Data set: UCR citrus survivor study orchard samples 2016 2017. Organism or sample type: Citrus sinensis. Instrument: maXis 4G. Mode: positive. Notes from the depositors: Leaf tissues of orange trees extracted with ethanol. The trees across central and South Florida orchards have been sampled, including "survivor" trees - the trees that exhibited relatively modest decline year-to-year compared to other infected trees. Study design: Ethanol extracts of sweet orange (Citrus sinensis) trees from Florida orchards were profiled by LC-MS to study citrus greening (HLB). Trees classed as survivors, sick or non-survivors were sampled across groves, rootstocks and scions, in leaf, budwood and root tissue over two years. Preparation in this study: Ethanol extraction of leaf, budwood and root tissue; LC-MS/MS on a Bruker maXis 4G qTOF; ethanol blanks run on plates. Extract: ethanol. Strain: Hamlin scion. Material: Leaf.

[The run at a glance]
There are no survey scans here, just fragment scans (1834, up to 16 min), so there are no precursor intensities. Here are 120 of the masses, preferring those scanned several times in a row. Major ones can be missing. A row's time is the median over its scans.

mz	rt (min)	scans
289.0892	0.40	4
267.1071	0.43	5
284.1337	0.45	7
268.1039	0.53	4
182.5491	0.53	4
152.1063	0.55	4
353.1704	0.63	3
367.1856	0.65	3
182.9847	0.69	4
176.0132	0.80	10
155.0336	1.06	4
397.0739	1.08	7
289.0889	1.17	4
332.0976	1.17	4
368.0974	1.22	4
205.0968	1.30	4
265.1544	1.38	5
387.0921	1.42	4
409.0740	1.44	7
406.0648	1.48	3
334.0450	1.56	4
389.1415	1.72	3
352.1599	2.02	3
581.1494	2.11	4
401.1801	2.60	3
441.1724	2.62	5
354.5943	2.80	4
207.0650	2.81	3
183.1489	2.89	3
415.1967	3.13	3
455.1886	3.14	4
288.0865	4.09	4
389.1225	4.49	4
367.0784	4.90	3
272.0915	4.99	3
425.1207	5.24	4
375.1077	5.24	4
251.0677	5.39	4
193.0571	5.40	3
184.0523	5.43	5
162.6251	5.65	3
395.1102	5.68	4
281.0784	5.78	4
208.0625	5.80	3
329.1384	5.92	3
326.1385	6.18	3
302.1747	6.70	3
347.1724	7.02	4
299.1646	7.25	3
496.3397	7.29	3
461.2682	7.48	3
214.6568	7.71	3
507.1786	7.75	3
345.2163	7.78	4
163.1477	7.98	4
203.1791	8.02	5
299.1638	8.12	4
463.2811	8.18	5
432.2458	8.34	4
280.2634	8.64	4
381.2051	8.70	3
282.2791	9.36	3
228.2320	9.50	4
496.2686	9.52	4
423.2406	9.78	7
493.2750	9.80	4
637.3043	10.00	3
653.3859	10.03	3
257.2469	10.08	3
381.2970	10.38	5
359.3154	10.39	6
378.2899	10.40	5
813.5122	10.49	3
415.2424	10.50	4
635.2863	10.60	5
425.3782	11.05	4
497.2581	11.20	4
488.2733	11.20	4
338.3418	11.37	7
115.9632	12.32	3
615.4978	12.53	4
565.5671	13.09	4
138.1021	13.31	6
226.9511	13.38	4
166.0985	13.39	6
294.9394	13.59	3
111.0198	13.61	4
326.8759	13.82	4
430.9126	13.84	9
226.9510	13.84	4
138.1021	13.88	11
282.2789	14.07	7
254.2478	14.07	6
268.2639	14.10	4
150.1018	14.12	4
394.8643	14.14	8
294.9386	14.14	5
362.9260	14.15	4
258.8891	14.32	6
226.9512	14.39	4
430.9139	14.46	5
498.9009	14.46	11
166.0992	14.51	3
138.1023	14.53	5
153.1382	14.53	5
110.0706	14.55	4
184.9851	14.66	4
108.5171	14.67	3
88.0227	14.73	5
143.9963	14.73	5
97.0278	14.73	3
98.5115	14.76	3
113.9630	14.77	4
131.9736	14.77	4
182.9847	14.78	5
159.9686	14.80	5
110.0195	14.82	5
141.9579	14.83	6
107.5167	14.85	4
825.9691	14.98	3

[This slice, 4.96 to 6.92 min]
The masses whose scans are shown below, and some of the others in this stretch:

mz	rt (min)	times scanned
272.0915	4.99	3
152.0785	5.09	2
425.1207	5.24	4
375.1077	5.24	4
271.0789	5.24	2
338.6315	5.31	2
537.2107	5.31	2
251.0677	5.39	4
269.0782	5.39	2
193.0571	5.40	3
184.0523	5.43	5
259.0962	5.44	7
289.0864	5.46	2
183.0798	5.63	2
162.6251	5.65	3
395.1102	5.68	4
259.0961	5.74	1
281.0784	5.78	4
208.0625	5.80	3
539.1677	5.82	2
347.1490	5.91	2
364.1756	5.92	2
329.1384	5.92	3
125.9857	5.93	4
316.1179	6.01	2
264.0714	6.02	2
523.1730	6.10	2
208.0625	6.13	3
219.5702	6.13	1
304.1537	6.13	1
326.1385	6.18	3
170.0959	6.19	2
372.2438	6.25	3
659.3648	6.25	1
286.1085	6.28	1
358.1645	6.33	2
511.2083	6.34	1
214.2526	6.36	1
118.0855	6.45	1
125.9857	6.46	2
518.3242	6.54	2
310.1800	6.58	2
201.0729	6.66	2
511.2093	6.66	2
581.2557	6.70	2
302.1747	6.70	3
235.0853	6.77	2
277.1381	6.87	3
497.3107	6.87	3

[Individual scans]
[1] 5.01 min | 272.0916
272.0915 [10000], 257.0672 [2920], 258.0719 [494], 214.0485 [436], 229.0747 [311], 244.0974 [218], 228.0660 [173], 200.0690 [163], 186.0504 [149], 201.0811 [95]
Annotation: C15H14NO4+; most likely C15H13NO4 as [M+H]+. No structure assigned. Confidence 0.96.
Annotated peaks:
214.0485 C12H8NO3+
228.0660 C13H10NO3+
244.0974 C14H14NO3+
257.0672 C14H11NO4+•
272.0915 precursor

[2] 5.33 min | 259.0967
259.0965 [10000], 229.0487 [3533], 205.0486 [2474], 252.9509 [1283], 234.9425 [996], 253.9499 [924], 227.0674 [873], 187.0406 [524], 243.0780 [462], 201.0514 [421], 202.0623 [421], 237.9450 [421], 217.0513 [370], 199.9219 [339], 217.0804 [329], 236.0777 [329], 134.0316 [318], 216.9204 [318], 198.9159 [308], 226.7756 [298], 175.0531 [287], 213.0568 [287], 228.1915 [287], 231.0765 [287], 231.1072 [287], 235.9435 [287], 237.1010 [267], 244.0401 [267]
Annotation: Composition C15H15O4+; not identified further. Confidence 0.97. Likely class: Coumarins and derivatives.
Chance of each structure for C15H14O4 [M+H]+:
21% Xanthoxyletin, COc1c2c(cc3oc(=O)ccc13)OC(C)(C)C=C2
11% 5-Methoxyseselin, COc1cc2c(c3oc(=O)ccc13)C=CC(C)(C)O2
6% Alloxanthoxyletin, COc1cc2oc(=O)ccc2c2c1C=CC(C)(C)O2
5% 4-methoxy-8,8-dimethylpyrano[2,3-f]chromen-2-one, COc1cc(=O)oc2c3c(ccc12)OC(C)(C)C=C3
57% something else
Annotated peaks:
202.0623 C12H10O3+•
205.0486 C11H9O4+
229.0487 C13H9O4+
259.0965 precursor

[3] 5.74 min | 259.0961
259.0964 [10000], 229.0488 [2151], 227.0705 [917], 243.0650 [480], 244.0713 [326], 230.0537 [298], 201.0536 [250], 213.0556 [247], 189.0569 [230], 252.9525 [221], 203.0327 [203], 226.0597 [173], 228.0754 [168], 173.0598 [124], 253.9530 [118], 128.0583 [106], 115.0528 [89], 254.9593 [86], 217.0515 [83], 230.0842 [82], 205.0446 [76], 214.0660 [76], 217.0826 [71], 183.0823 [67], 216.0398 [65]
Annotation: C15H15O4+; most likely C15H14O4 as [M+H]+. No structure assigned. Confidence 0.95.
Annotated peaks:
173.0598 C11H9O2+
201.0536 C12H9O3+
203.0327 C11H7O4+
227.0705 C14H11O3+
229.0488 C13H9O4+
243.0650 C14H11O4+
244.0713 C14H12O4+•
259.0964 precursor

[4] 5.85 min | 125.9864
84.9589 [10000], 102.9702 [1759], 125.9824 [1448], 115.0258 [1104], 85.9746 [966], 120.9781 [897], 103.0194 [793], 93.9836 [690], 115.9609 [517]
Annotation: Probably not a sample metabolite as such: calcium adduct ion, CaC3H4NO2+. Confidence 0.65.

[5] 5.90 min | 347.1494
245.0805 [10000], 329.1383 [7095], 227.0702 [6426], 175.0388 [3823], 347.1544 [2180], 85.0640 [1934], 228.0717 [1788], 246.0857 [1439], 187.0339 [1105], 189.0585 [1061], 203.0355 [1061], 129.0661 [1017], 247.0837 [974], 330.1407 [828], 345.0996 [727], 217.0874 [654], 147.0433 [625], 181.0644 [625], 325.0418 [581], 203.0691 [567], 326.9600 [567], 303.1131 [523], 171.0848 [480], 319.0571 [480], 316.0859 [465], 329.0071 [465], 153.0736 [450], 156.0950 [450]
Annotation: C19H23O6+; most likely C19H22O6 as [M+H]+. No structure assigned. Confidence 0.95. Likely class: Coumarins and derivatives.
Chance of each structure for C19H22O6 [M+H]+:
47% CC(C)CC(=O)OC1C(O)c2c(ccc3ccc(=O)oc23)OC1(C)C
8% CCC(C)C(=O)OC1C(O)c2c(ccc3ccc(=O)oc23)OC1(C)C
3% CC(C)CC(=O)OC1c2c(ccc3ccc(=O)oc23)OC(C)(C)C1O
42% something else
Annotated peaks:
85.0640 C5H9O+
147.0433 C9H7O2+
175.0388 C10H7O3+
181.0644 C13H9O+
203.0691 C12H11O3+
227.0702 C14H11O3+
245.0805 C14H13O4+
329.1383 C19H21O5+

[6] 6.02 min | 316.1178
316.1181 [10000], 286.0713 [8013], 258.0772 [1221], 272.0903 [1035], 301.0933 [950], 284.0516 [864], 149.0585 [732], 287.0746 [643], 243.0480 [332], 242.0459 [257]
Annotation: Tentative composition C17H18NO5+. A better scan would help confirm this. Confidence 0.73.
Annotated peaks:
149.0585 C9H9O2+
272.0903 C15H14NO4+
286.0713 C15H12NO5+
301.0933 C16H15NO5+•
316.1181 precursor

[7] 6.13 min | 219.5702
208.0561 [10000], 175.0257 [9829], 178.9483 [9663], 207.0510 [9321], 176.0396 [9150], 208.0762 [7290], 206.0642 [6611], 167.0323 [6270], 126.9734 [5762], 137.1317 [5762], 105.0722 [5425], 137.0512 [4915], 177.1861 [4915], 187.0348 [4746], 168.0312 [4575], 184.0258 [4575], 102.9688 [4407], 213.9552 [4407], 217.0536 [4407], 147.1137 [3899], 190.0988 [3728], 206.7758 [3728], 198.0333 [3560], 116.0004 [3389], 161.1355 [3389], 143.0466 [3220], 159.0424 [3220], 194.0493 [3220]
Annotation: No formula scored well. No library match.

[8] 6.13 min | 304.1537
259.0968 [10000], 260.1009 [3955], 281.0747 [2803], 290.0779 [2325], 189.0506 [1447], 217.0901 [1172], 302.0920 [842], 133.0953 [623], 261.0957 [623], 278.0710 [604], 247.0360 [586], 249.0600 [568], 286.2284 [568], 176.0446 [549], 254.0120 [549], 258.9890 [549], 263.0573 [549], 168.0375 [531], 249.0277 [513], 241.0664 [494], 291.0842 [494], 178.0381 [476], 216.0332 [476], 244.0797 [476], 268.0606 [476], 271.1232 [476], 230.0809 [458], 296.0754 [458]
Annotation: Tentative composition C17H22NO4+.

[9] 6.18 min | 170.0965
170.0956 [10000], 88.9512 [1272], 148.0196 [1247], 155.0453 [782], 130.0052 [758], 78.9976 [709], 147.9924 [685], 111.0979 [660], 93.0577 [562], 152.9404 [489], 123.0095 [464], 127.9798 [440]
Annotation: Tentative composition C12H12N+.

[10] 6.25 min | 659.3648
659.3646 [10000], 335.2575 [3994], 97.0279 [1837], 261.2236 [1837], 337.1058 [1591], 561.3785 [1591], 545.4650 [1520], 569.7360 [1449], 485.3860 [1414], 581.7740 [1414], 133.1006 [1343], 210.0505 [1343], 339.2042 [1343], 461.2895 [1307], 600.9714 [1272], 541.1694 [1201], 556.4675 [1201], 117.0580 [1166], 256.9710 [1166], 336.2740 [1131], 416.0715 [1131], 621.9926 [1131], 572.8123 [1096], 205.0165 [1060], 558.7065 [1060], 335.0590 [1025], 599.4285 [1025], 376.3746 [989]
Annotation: Tentative composition C33H55O13+. A better scan would help confirm this.

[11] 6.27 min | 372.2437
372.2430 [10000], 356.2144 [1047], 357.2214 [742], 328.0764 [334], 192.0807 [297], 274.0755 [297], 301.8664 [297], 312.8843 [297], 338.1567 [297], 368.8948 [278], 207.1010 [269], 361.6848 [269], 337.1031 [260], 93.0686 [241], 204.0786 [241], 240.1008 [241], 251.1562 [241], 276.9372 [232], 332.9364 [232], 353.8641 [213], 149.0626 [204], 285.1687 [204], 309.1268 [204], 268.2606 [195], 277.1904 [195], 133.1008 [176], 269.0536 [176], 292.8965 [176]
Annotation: Tentative composition C25H30N3+.

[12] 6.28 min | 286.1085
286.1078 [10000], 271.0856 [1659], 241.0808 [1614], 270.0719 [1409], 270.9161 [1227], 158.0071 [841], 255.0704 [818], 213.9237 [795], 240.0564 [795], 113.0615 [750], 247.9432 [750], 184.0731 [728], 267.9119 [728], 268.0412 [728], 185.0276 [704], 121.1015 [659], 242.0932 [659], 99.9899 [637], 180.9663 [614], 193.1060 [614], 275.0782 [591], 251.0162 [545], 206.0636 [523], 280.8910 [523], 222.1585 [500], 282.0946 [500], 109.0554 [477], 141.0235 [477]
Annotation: Low-mass fragments fit 121.1015 C9H13+. No formula scored well. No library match.

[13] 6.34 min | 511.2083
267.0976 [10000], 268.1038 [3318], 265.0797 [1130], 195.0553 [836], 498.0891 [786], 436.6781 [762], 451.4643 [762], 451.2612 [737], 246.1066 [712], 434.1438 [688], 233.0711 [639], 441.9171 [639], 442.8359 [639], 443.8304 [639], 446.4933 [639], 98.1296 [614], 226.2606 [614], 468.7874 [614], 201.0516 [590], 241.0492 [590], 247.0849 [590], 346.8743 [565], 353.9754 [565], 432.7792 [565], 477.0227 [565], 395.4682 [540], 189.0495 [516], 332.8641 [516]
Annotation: Tentative composition C30H32NaO6+. Confidence 0.58.
Annotated peaks:
201.0516 C10H10NaO3+
241.0492 C14H9O4+
267.0976 C15H16NaO3+

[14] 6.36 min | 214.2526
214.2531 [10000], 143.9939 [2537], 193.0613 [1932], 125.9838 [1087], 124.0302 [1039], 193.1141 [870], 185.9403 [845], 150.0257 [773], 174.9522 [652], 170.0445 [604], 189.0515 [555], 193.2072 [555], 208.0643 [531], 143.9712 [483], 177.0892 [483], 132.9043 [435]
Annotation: Composition C14H32N+; not identified further.

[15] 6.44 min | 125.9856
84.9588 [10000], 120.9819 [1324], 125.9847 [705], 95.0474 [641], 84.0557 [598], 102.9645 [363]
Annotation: Probably not a sample metabolite as such: calcium adduct ion, CaC3H4NO2+. A better scan would help confirm this. Confidence 0.83.

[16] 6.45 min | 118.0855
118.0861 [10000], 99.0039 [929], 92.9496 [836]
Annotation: Tentative composition C5H12NO2+. A better scan would help confirm this.

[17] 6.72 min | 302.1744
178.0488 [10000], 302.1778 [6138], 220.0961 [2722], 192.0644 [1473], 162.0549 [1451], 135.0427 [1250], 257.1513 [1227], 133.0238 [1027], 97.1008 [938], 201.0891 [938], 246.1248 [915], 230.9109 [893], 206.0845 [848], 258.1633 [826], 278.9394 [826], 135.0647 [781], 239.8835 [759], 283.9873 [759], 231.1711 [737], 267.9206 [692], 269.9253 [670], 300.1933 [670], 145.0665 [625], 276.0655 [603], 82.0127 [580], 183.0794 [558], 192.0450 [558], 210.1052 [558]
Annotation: Formula candidates: C18H24NO3+ 0.70. Top candidate: [M+H]+ of C18H23NO3. Assuming C18H24NO3+: fragments: 220.0961 C12H14NO3+, 192.0644 C10H10NO3+, 183.0794 C13H11O+, 178.0488 C9H8NO3+, 162.0549 C9H8NO2+, 97.1008 C7H13+. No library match.

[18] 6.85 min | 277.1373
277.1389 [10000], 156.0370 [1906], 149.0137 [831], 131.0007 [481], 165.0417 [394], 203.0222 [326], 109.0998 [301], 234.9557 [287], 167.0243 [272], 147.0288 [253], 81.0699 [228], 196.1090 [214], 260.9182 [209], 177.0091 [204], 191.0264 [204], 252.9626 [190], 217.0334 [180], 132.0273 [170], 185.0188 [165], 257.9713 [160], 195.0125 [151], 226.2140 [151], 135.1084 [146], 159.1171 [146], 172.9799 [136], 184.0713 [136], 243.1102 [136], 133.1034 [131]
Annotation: Low-mass fragments fit 159.1171 C12H15+, 81.0699 C6H9+. No formula scored well. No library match.

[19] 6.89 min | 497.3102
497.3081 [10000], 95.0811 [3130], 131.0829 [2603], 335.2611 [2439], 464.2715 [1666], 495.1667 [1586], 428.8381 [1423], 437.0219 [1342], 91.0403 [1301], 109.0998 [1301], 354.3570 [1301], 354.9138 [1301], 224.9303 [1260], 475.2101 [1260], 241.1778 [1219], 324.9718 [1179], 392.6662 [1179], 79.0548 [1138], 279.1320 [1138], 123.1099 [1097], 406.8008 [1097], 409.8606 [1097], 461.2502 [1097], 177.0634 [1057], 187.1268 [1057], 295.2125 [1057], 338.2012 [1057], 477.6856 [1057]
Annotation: Composition C27H45O8+; not identified further. A better scan would help confirm this. Much of the strong signal is not assigned to this ion.

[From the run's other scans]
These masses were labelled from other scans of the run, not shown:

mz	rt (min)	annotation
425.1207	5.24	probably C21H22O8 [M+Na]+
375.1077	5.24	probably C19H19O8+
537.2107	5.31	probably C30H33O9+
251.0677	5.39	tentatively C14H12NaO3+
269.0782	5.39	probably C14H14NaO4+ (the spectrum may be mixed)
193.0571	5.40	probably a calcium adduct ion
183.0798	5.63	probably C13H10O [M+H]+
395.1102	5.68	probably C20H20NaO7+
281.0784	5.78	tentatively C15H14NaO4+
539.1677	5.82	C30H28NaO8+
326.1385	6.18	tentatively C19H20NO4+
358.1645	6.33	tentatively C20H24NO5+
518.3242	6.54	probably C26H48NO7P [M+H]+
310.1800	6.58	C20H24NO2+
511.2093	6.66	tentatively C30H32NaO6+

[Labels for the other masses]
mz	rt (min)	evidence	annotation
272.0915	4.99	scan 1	probably C15H13NO4 [M+H]+
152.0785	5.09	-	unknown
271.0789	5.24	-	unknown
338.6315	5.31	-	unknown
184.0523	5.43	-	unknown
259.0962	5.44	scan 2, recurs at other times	C15H15O4+ (perhaps background, or a peak's tail)
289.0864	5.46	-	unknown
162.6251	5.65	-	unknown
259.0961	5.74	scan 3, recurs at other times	probably C15H14O4 [M+H]+ (perhaps background, or a peak's tail)
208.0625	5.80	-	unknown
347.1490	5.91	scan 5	probably C19H22O6 [M+H]+
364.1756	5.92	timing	probably [M+NH4]+ of the molecule that gives 347.1490 (C19H22O6)
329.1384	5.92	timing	probably [M+H-H2O]+ of the molecule that gives 347.1490 (C19H22O6)
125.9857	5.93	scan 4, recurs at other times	probably a calcium adduct ion (perhaps background, or a peak's tail)
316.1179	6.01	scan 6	tentatively C17H18NO5+
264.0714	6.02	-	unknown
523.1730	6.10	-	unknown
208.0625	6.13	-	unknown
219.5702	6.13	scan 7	unknown
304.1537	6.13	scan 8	tentatively C17H22NO4+
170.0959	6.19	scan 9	tentatively C12H12N+
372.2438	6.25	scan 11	tentatively C25H30N3+
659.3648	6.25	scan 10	tentatively C33H55O13+
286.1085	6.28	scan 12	unknown
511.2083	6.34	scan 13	tentatively C30H32NaO6+
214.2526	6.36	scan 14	probably C14H32N+
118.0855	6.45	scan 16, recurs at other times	tentatively C5H12NO2+ (perhaps background, or a peak's tail)
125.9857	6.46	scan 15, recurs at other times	probably a calcium adduct ion (perhaps background, or a peak's tail)
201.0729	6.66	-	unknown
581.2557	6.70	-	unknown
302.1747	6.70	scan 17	unknown
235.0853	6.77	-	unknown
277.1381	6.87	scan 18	unknown
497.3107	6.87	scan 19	probably C27H45O8+ (the spectrum may be mixed)

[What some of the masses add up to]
- At 5.91 min, 3 masses probably come from one molecule, C19H22O6: 347.1490 [M+H]+, 364.1756 [M+NH4]+ and 329.1384 [M+H-H2O]+.